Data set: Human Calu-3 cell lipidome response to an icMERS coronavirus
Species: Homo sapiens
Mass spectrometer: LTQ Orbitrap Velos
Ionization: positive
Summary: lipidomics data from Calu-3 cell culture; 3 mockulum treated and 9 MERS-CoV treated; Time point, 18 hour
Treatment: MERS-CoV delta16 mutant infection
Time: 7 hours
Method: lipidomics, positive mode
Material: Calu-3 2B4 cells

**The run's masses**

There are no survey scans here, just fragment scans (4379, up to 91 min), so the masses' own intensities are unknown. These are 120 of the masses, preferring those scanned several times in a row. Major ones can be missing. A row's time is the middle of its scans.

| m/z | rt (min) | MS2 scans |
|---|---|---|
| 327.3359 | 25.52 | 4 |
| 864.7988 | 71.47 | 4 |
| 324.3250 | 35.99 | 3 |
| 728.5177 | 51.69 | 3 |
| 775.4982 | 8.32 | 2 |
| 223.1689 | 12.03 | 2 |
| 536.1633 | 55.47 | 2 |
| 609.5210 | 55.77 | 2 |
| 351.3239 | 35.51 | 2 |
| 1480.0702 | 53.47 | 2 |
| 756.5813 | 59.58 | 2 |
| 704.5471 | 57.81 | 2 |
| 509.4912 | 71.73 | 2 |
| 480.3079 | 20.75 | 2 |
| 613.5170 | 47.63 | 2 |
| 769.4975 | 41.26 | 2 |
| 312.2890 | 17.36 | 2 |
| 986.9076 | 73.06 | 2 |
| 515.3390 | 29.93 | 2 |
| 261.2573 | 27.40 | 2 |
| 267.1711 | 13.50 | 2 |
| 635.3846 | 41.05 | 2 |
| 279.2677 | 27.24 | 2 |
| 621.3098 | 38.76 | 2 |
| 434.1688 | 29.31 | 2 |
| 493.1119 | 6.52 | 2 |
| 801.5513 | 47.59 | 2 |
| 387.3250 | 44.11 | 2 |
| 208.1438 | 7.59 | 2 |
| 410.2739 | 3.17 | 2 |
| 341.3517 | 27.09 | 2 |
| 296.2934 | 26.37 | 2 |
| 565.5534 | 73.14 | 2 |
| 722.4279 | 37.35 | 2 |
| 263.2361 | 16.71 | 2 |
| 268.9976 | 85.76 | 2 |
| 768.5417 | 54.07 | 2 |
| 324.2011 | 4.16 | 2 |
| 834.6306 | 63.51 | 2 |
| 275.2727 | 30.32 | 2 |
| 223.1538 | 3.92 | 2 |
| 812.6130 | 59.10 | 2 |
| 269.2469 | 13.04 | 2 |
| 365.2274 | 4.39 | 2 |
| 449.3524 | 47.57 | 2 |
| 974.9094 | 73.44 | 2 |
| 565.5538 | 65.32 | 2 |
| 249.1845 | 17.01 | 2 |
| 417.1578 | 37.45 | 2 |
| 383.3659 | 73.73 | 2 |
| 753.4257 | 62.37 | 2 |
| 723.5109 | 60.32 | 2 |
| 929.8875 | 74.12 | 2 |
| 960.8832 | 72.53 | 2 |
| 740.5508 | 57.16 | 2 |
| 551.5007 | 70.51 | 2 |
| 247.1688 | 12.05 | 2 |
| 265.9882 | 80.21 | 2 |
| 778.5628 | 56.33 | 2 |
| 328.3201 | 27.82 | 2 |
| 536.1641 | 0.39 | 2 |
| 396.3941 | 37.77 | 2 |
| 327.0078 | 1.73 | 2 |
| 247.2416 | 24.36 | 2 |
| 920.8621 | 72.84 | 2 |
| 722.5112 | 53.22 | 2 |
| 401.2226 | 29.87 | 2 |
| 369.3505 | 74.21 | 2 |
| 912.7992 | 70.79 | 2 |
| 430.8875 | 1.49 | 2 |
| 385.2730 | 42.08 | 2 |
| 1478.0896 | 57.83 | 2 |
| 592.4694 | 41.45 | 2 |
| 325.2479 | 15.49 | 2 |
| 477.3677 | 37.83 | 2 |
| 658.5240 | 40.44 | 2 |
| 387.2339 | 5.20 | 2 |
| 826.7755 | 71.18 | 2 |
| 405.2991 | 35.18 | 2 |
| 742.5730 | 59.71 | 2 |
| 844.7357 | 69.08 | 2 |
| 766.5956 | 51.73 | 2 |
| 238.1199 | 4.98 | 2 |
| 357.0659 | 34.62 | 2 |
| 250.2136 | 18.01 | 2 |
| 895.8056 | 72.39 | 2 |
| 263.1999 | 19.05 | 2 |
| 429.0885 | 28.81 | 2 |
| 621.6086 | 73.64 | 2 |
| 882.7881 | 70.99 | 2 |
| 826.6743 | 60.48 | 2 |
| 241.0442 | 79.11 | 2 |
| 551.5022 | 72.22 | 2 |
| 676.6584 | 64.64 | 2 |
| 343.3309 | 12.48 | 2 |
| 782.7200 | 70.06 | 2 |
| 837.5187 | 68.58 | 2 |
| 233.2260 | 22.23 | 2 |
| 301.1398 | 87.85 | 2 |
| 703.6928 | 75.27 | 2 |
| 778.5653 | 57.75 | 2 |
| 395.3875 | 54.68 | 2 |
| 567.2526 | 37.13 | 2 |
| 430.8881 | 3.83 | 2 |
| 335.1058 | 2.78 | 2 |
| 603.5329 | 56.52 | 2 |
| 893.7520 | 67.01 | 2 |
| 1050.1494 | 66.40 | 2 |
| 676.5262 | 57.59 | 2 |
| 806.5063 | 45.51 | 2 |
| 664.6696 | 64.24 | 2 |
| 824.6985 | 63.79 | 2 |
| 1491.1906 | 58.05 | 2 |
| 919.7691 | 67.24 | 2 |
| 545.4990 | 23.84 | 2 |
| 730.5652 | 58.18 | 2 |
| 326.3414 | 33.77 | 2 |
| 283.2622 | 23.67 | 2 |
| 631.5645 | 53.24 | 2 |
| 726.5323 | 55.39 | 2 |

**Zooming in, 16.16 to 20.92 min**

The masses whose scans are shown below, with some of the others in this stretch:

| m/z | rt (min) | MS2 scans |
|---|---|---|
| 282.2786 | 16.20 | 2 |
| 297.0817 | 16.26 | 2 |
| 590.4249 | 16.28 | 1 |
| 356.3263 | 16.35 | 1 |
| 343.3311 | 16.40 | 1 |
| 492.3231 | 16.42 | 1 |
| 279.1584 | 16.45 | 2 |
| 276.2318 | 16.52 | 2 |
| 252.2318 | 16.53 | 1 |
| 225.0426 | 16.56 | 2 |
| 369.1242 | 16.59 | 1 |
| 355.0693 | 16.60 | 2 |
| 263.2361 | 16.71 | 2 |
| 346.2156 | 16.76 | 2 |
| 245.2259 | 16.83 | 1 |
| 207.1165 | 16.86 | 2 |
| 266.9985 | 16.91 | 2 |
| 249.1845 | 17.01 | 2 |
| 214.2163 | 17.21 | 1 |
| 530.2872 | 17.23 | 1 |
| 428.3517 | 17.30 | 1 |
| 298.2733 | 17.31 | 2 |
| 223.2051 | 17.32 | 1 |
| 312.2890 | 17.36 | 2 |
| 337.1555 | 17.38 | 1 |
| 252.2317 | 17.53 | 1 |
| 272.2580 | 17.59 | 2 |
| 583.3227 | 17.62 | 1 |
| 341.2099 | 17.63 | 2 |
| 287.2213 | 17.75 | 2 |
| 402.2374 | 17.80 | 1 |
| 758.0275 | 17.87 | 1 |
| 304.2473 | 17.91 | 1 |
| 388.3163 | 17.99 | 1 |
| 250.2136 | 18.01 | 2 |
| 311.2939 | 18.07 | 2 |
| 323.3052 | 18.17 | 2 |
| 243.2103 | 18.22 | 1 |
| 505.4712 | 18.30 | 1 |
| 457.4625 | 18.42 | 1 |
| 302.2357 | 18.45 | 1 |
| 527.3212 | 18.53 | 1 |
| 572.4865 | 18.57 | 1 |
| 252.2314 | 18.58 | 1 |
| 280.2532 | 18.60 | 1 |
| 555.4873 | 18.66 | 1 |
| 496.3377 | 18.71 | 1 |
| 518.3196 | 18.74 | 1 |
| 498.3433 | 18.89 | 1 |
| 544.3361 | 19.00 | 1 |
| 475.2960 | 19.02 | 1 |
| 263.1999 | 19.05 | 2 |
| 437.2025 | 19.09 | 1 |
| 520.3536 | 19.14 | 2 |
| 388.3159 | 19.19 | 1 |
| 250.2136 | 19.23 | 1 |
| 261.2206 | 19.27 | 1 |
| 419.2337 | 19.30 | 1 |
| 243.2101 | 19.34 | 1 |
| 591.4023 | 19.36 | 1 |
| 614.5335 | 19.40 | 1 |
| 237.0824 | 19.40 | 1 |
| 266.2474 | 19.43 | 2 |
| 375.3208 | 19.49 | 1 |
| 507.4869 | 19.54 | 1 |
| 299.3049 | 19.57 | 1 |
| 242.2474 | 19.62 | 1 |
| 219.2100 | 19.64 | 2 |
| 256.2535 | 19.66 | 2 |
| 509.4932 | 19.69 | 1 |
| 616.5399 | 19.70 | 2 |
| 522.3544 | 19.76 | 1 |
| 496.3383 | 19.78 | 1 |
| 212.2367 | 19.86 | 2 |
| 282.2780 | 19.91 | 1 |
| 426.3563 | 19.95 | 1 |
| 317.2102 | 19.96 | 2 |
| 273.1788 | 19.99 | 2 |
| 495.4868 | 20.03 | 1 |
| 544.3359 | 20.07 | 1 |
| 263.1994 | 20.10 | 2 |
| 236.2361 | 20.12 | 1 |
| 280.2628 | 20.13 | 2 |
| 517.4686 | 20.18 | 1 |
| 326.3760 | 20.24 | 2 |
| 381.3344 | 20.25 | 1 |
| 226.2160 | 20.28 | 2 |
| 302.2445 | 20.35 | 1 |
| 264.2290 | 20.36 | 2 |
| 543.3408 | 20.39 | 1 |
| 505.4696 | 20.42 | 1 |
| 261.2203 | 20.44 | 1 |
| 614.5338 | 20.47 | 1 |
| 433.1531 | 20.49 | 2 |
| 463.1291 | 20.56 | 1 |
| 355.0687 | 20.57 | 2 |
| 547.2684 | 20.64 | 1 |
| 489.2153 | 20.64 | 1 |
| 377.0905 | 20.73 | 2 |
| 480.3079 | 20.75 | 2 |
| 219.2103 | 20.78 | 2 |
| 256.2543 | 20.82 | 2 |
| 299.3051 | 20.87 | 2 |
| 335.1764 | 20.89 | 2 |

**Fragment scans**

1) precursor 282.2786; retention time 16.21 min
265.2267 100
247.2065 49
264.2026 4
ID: Best ion formula, uncertain: C18H36NO+. Much of the strong signal is not assigned to this ion.

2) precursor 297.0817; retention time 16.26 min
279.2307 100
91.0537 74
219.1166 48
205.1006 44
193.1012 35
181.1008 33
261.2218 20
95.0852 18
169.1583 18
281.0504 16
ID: Fragments with one fitting formula: 95.0852 C7H11+, 91.0537 C7H7+. Often a marker: 91.0537 (benzyl or tropylium); isomers are possible. No formula scored well. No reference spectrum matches.

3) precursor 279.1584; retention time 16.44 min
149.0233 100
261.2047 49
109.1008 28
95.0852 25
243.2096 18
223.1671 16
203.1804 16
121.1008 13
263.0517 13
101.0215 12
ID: Assigned ions: 149.0233 C8H5O3+, 121.1008 C9H13+, 109.1008 C8H13+, 95.0852 C7H11+. Ion C16H23O4+, likely [M+H]+ of C16H22O4; structure open. Class: Benzene and substituted derivatives.
Candidates for C16H22O4 [M+H]+, with the chance of each:
  Dibutyl phthalate, CCCCOC(=O)c1ccccc1C(=O)OCCCC, p=30%
  Diisobutyl phthalate, CC(C)COC(=O)c1ccccc1C(=O)OCC(C)C, p=4%
  Octyl hydrogen phthalate, CCCCCCCCOC(=O)c1ccccc1C(=O)O, p=3%
  not listed, p=63%

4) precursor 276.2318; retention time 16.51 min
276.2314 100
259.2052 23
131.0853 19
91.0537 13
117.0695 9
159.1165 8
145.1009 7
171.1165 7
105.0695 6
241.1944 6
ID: Composition C18H30NO+; not identified further.

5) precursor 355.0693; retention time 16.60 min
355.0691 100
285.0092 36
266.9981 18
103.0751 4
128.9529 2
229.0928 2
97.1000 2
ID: Likely siloxane background ion.

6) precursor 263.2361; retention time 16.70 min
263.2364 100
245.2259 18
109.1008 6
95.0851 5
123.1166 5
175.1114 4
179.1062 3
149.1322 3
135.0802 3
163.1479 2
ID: Fragments: 245.2259 C18H29+, 109.1008 C8H13+. Composition C18H31O+; not identified further. Class: Fatty Acyls.

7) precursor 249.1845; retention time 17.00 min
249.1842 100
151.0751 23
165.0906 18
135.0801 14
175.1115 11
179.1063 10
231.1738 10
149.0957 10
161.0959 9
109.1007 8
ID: Fragments: 175.1115 C12H15O+, 165.0906 C10H13O2+, 151.0751 C9H11O2+, 135.0801 C9H11O+. Ion C16H25O2+, likely [M+H]+ of C16H24O2; structure open.

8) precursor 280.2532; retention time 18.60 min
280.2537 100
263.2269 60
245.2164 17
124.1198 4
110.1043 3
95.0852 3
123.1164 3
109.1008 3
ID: Precursor loses NH3 to 263.2269, H2O + NH3 to 245.2164. No formula scored well. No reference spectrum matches.

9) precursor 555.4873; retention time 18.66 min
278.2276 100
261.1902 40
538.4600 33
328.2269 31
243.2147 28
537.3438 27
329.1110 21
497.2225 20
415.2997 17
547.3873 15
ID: Fragment formulas: 538.4600 C36H60NO2+, 328.2269 C21H30NO2+. Best ion formula, uncertain: C36H63N2O2+. Much of the strong signal is not assigned to this ion.

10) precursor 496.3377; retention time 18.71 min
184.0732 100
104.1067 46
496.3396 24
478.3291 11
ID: Peaks explained: 478.3291 C24H49NO6P+, 184.0732 C5H15NO4P+, 104.1067 C5H14NO+. Level 3: LPC 16:0 | C24H50NO7P | [M+H]+.

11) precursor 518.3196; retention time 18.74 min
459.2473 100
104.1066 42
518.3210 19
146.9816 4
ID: Elutes with scan 10, and the two masses fit one molecule, C24H50NO7P, as [M+H]+ there and [M+Na]+ here. Precursor loses C3H9N to 459.2473. Peaks explained: 459.2473 C21H41NaO7P+, 146.9816 C2H5NaO4P+, 104.1066 C5H14NO+. Likely the lipid LPC 16:0 (C24H50NO7P, [M+Na]+).

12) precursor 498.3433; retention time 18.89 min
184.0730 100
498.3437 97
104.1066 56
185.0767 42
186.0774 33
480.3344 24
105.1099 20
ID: Precursor loses H2O to 480.3344. Best ion formula, uncertain: C24H51NO7P+. What was isolated is the M+2 isotope of that ion.

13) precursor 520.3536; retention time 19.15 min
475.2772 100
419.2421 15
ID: Best ion formula, uncertain: C30H51NO4P+. A better scan would help confirm this. Much of the strong signal is not assigned to this ion.

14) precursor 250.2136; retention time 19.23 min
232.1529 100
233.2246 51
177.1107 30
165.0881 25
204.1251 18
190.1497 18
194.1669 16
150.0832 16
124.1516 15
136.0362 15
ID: Best ion formula, uncertain: C14H29NNaO+. Another ion of the same compound would help confirm this.

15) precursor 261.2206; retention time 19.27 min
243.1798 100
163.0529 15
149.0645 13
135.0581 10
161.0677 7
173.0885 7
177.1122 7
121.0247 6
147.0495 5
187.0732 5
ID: Best ion formula, uncertain: C18H29O+. A better scan would help confirm this. Much of the strong signal is not assigned to this ion.

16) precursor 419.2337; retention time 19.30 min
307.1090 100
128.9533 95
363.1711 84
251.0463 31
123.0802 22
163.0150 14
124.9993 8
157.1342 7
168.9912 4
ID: Precursor loses C4H8 to 363.1711. Assigned ions: 363.1711 C20H28O4P+, 307.1090 C16H20O4P+, 251.0463 C12H12O4P+. Ion C24H36O4P+, likely [M+H]+ of C24H35O4P; structure open. Class: Organic phosphoric acids and derivatives.
Candidates for C24H35O4P [M+H]+, with the chance of each:
  CC(C)(C)c1ccc(OP(=O)(O)Oc2ccccc2C(C)(C)C)c(C(C)(C)C)c1, p=8%
  CCCCOP(=O)(Oc1ccc(C(C)(C)C)cc1)Oc1ccc(C(C)(C)C)cc1 (in silico), p=3%
  CC(C)(C)c1cc(C(C)(C)C)c(OP(=O)(O)Oc2ccccc2)c(C(C)(C)C)c1 (in silico), p=3%
  not listed, p=86%

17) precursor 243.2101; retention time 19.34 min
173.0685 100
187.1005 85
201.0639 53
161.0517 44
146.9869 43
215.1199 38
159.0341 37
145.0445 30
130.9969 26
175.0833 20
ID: Composition C18H27+; not identified further. A better scan would help confirm this. Much of the strong signal is not assigned to this ion.

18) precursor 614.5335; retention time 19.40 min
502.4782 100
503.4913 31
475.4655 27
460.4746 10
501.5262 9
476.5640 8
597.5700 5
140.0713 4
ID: Likely inorganic or metal-containing ion. A better scan would help confirm this.

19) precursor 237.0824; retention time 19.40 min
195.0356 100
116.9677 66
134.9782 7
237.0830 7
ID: Likely inorganic or metal-containing ion.

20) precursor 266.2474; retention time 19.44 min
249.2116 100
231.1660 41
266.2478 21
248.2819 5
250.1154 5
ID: Best ion formula, uncertain: C17H32NO+. A better scan would help confirm this. Much of the strong signal is not assigned to this ion.

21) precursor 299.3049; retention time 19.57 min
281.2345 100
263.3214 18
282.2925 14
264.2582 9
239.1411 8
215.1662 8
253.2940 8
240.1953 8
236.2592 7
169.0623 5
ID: Composition C18H39N2O+; not identified further. A better scan would help confirm this.

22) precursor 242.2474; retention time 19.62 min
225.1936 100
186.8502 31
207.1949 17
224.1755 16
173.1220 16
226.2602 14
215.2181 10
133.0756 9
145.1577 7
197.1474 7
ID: Best ion formula, uncertain: C15H32NO+. A better scan would help confirm this.

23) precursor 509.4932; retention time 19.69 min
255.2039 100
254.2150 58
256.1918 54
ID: Best ion formula, uncertain: C32H63N2O2+. What was isolated is the M+2 isotope of that ion.

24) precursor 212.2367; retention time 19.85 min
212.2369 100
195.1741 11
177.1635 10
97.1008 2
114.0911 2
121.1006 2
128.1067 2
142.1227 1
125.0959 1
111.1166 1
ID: Fragments with one fitting formula: 111.1166 C8H15+, 97.1008 C7H13+. No formula scored well. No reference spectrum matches.

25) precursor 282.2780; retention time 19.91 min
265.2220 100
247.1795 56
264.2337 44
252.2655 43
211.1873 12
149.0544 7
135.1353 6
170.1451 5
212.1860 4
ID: Best ion formula, uncertain: C18H36NO+.

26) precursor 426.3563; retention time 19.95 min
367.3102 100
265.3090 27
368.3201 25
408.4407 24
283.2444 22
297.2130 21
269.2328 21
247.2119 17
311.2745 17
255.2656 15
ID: Composition C25H48NO4+; not identified further. A better scan would help confirm this.

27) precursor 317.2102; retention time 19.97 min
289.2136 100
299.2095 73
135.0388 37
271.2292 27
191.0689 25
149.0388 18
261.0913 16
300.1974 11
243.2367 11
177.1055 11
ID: Composition C20H29O3+; not identified further. A better scan would help confirm this.

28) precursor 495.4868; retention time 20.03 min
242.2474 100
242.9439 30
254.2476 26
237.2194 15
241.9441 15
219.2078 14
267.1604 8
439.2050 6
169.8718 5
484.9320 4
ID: Tentative formulas, best first: C31H63N2O2+ 0.29. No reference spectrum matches.

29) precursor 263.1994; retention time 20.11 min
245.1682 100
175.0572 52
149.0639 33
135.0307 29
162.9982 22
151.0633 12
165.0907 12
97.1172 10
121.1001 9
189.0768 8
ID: Composition C17H27O2+; not identified further. A better scan would help confirm this. Much of the strong signal is not assigned to this ion.

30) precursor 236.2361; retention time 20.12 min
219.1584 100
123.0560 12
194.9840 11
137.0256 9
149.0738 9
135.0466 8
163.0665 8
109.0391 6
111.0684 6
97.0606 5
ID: No formula scored well. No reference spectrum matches.

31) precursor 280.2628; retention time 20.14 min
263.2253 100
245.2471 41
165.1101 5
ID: Best ion formula, uncertain: C18H34NO+.

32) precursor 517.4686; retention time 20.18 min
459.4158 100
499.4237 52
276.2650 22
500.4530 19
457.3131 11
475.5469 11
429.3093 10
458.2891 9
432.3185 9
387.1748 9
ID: Best ion formula, uncertain: C31H62N2NaO2+. Another ion of the same compound would help confirm this.

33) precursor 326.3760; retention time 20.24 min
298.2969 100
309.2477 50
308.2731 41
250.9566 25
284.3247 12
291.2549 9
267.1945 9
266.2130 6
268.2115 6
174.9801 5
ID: Best ion formula, uncertain: C22H48N+. A better scan would help confirm this.

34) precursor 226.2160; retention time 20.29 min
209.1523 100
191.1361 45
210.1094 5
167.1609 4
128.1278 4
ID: Composition C14H28NO+; not identified further. A better scan would help confirm this. Much of the strong signal is not assigned to this ion.

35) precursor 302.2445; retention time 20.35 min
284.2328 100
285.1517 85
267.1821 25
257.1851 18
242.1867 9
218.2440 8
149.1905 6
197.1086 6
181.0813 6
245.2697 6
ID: Composition C18H33NNaO+; not identified further. Another ion of the same compound would help confirm this.

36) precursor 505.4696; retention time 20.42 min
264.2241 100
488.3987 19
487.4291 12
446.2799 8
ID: Best ion formula, uncertain: C30H62N2NaO2+. Another ion of the same compound would help confirm this. Much of the strong signal is not assigned to this ion.

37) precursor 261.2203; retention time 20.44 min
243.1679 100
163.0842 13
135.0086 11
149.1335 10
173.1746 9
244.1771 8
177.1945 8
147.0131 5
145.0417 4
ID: Composition C18H29O+; not identified further. A better scan would help confirm this. Much of the strong signal is not assigned to this ion.

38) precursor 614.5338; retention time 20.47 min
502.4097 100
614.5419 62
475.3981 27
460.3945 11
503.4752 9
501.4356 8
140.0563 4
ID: Likely inorganic or metal-containing ion. A better scan would help confirm this.

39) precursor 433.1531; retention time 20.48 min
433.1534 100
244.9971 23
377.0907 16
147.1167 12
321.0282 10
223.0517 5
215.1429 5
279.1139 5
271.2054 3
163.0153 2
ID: Precursor loses C4H8 to 377.0907. Fragments with one fitting formula: 147.1167 C11H15+. Tentative formulas, best first: C24H27NaO4P+ 0.09. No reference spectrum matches.

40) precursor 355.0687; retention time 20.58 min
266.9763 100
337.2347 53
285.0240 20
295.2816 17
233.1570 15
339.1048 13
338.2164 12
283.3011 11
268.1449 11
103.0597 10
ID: Likely siloxane background ion. A better scan would help confirm this.

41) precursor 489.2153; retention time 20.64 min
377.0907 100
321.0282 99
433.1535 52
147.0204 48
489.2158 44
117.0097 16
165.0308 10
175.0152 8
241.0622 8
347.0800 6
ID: Precursor loses C4H8 to 433.1535. Tentative formulas, best first: C28H35NaO4P+ 0.16. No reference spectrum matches.

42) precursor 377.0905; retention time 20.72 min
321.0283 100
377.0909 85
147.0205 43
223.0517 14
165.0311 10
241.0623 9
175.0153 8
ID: Likely metal adduct ion.

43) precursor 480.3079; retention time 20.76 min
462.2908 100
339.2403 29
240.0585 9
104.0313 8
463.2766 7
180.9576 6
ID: Composition C23H47NO7P+; not identified further. A better scan would help confirm this.

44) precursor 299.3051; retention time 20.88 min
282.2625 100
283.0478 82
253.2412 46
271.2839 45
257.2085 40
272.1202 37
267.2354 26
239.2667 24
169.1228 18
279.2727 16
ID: Best ion formula, uncertain: C18H39N2O+. A better scan would help confirm this.

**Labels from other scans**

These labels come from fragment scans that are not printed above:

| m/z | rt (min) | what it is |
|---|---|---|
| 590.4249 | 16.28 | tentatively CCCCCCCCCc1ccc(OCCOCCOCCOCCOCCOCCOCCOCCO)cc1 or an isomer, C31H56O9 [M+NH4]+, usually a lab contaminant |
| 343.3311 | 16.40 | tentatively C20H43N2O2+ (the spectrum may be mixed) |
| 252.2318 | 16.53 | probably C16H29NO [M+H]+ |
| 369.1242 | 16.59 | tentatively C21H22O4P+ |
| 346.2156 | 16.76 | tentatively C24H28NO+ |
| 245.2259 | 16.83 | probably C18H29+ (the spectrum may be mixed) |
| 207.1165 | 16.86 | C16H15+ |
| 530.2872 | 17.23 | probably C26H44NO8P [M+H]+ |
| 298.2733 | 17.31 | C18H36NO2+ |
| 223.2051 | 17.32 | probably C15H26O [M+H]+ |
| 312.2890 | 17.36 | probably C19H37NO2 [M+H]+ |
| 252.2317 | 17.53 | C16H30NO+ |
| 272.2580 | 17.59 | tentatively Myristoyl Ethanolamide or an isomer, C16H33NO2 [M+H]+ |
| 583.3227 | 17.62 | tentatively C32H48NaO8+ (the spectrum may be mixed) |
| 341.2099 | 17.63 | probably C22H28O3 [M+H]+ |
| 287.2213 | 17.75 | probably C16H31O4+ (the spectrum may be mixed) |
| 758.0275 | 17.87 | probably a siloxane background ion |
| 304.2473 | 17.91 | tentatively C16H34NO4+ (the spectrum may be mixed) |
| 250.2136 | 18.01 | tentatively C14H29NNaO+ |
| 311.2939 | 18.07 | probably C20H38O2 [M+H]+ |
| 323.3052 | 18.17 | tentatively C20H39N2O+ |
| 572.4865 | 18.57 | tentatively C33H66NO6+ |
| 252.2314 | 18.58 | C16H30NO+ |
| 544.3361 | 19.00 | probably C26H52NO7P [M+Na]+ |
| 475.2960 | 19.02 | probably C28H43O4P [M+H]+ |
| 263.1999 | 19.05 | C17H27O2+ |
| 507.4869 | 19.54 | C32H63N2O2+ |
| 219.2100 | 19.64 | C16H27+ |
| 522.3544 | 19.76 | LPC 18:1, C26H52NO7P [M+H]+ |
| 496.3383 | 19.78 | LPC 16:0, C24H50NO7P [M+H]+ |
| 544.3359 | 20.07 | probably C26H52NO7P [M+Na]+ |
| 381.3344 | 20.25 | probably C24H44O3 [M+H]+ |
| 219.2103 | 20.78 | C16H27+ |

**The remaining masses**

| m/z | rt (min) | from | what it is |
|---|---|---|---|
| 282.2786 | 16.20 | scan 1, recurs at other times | tentatively C18H36NO+ (the spectrum may be mixed) (perhaps background, or a peak's tail) |
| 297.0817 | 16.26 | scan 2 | no label |
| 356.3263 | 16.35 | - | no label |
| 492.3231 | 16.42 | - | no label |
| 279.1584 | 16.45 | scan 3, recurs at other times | probably C16H22O4 [M+H]+ (perhaps background, or a peak's tail) |
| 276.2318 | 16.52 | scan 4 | C18H30NO+ |
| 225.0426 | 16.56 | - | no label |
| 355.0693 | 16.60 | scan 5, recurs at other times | probably a siloxane background ion (perhaps background, or a peak's tail) |
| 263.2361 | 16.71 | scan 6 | C18H31O+ |
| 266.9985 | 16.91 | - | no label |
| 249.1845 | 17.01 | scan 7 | probably C16H24O2 [M+H]+ |
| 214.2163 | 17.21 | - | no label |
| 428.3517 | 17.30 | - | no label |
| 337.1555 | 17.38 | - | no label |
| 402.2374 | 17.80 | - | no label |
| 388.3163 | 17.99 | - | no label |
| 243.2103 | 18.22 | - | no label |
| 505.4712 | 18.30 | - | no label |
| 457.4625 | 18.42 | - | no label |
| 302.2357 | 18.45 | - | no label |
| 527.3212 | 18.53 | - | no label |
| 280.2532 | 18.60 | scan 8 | no label |
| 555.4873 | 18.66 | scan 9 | tentatively C36H63N2O2+ (the spectrum may be mixed) |
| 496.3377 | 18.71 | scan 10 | LPC 16:0, C24H50NO7P [M+H]+ |
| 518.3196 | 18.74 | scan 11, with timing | probably [M+Na]+ of the molecule that gives 496.3377 (LPC 16:0) |
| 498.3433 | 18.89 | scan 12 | perhaps an isotope peak of C24H51NO7P+ |
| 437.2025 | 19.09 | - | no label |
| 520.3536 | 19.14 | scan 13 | tentatively C30H51NO4P+ (the spectrum may be mixed) |
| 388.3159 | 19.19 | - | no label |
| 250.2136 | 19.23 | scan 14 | tentatively C14H29NNaO+ |
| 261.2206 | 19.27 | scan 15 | tentatively C18H29O+ (the spectrum may be mixed) |
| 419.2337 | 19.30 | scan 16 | probably C24H35O4P [M+H]+ |
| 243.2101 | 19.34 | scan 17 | probably C18H27+ (the spectrum may be mixed) |
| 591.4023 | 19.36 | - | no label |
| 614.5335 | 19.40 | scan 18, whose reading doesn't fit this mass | no label |
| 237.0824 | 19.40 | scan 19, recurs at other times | probably an inorganic or metal-containing ion (perhaps background, or a peak's tail) |
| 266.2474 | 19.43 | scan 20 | tentatively C17H32NO+ (the spectrum may be mixed) |
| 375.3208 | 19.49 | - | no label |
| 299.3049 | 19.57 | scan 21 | probably C18H39N2O+ |
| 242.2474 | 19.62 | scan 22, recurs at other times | tentatively C15H32NO+ (perhaps background, or a peak's tail) |
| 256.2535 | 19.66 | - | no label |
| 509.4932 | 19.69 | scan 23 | perhaps an isotope peak of C32H63N2O2+ |
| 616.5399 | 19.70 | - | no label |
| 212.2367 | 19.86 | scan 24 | no label |
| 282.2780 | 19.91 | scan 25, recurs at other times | tentatively C18H36NO+ (perhaps background, or a peak's tail) |
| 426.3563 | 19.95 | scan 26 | probably C25H48NO4+ |
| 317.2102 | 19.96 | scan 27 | probably C20H29O3+ |
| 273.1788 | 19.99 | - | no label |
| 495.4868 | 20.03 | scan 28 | no label |
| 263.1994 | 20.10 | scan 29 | probably C17H27O2+ (the spectrum may be mixed) |
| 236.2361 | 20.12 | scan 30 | no label |
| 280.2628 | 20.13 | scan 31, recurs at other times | tentatively C18H34NO+ (perhaps background, or a peak's tail) |
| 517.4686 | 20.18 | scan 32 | tentatively C31H62N2NaO2+ |
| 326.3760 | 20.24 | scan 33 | tentatively C22H48N+ |
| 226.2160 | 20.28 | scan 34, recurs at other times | probably C14H28NO+ (the spectrum may be mixed) (perhaps background, or a peak's tail) |
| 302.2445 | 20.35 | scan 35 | probably C18H33NNaO+ |
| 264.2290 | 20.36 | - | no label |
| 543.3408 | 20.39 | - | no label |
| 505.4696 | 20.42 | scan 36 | tentatively C30H62N2NaO2+ (the spectrum may be mixed) |
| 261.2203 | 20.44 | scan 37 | probably C18H29O+ (the spectrum may be mixed) |
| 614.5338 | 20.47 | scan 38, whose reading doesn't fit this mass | no label |
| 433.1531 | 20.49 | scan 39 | no label |
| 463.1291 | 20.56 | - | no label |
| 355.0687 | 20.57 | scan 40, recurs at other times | probably a siloxane background ion (perhaps background, or a peak's tail) |
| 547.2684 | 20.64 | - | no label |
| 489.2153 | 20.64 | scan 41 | no label |
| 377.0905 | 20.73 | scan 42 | probably a metal adduct ion |
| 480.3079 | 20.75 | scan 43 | probably C23H47NO7P+ |
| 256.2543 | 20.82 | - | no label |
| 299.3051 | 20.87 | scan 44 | tentatively C18H39N2O+ |
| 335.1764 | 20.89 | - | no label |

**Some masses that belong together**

- At 18.71 min, 2 masses probably come from one molecule, LPC 16:0 (C24H50NO7P): 496.3377 [M+H]+ and 518.3196 [M+Na]+.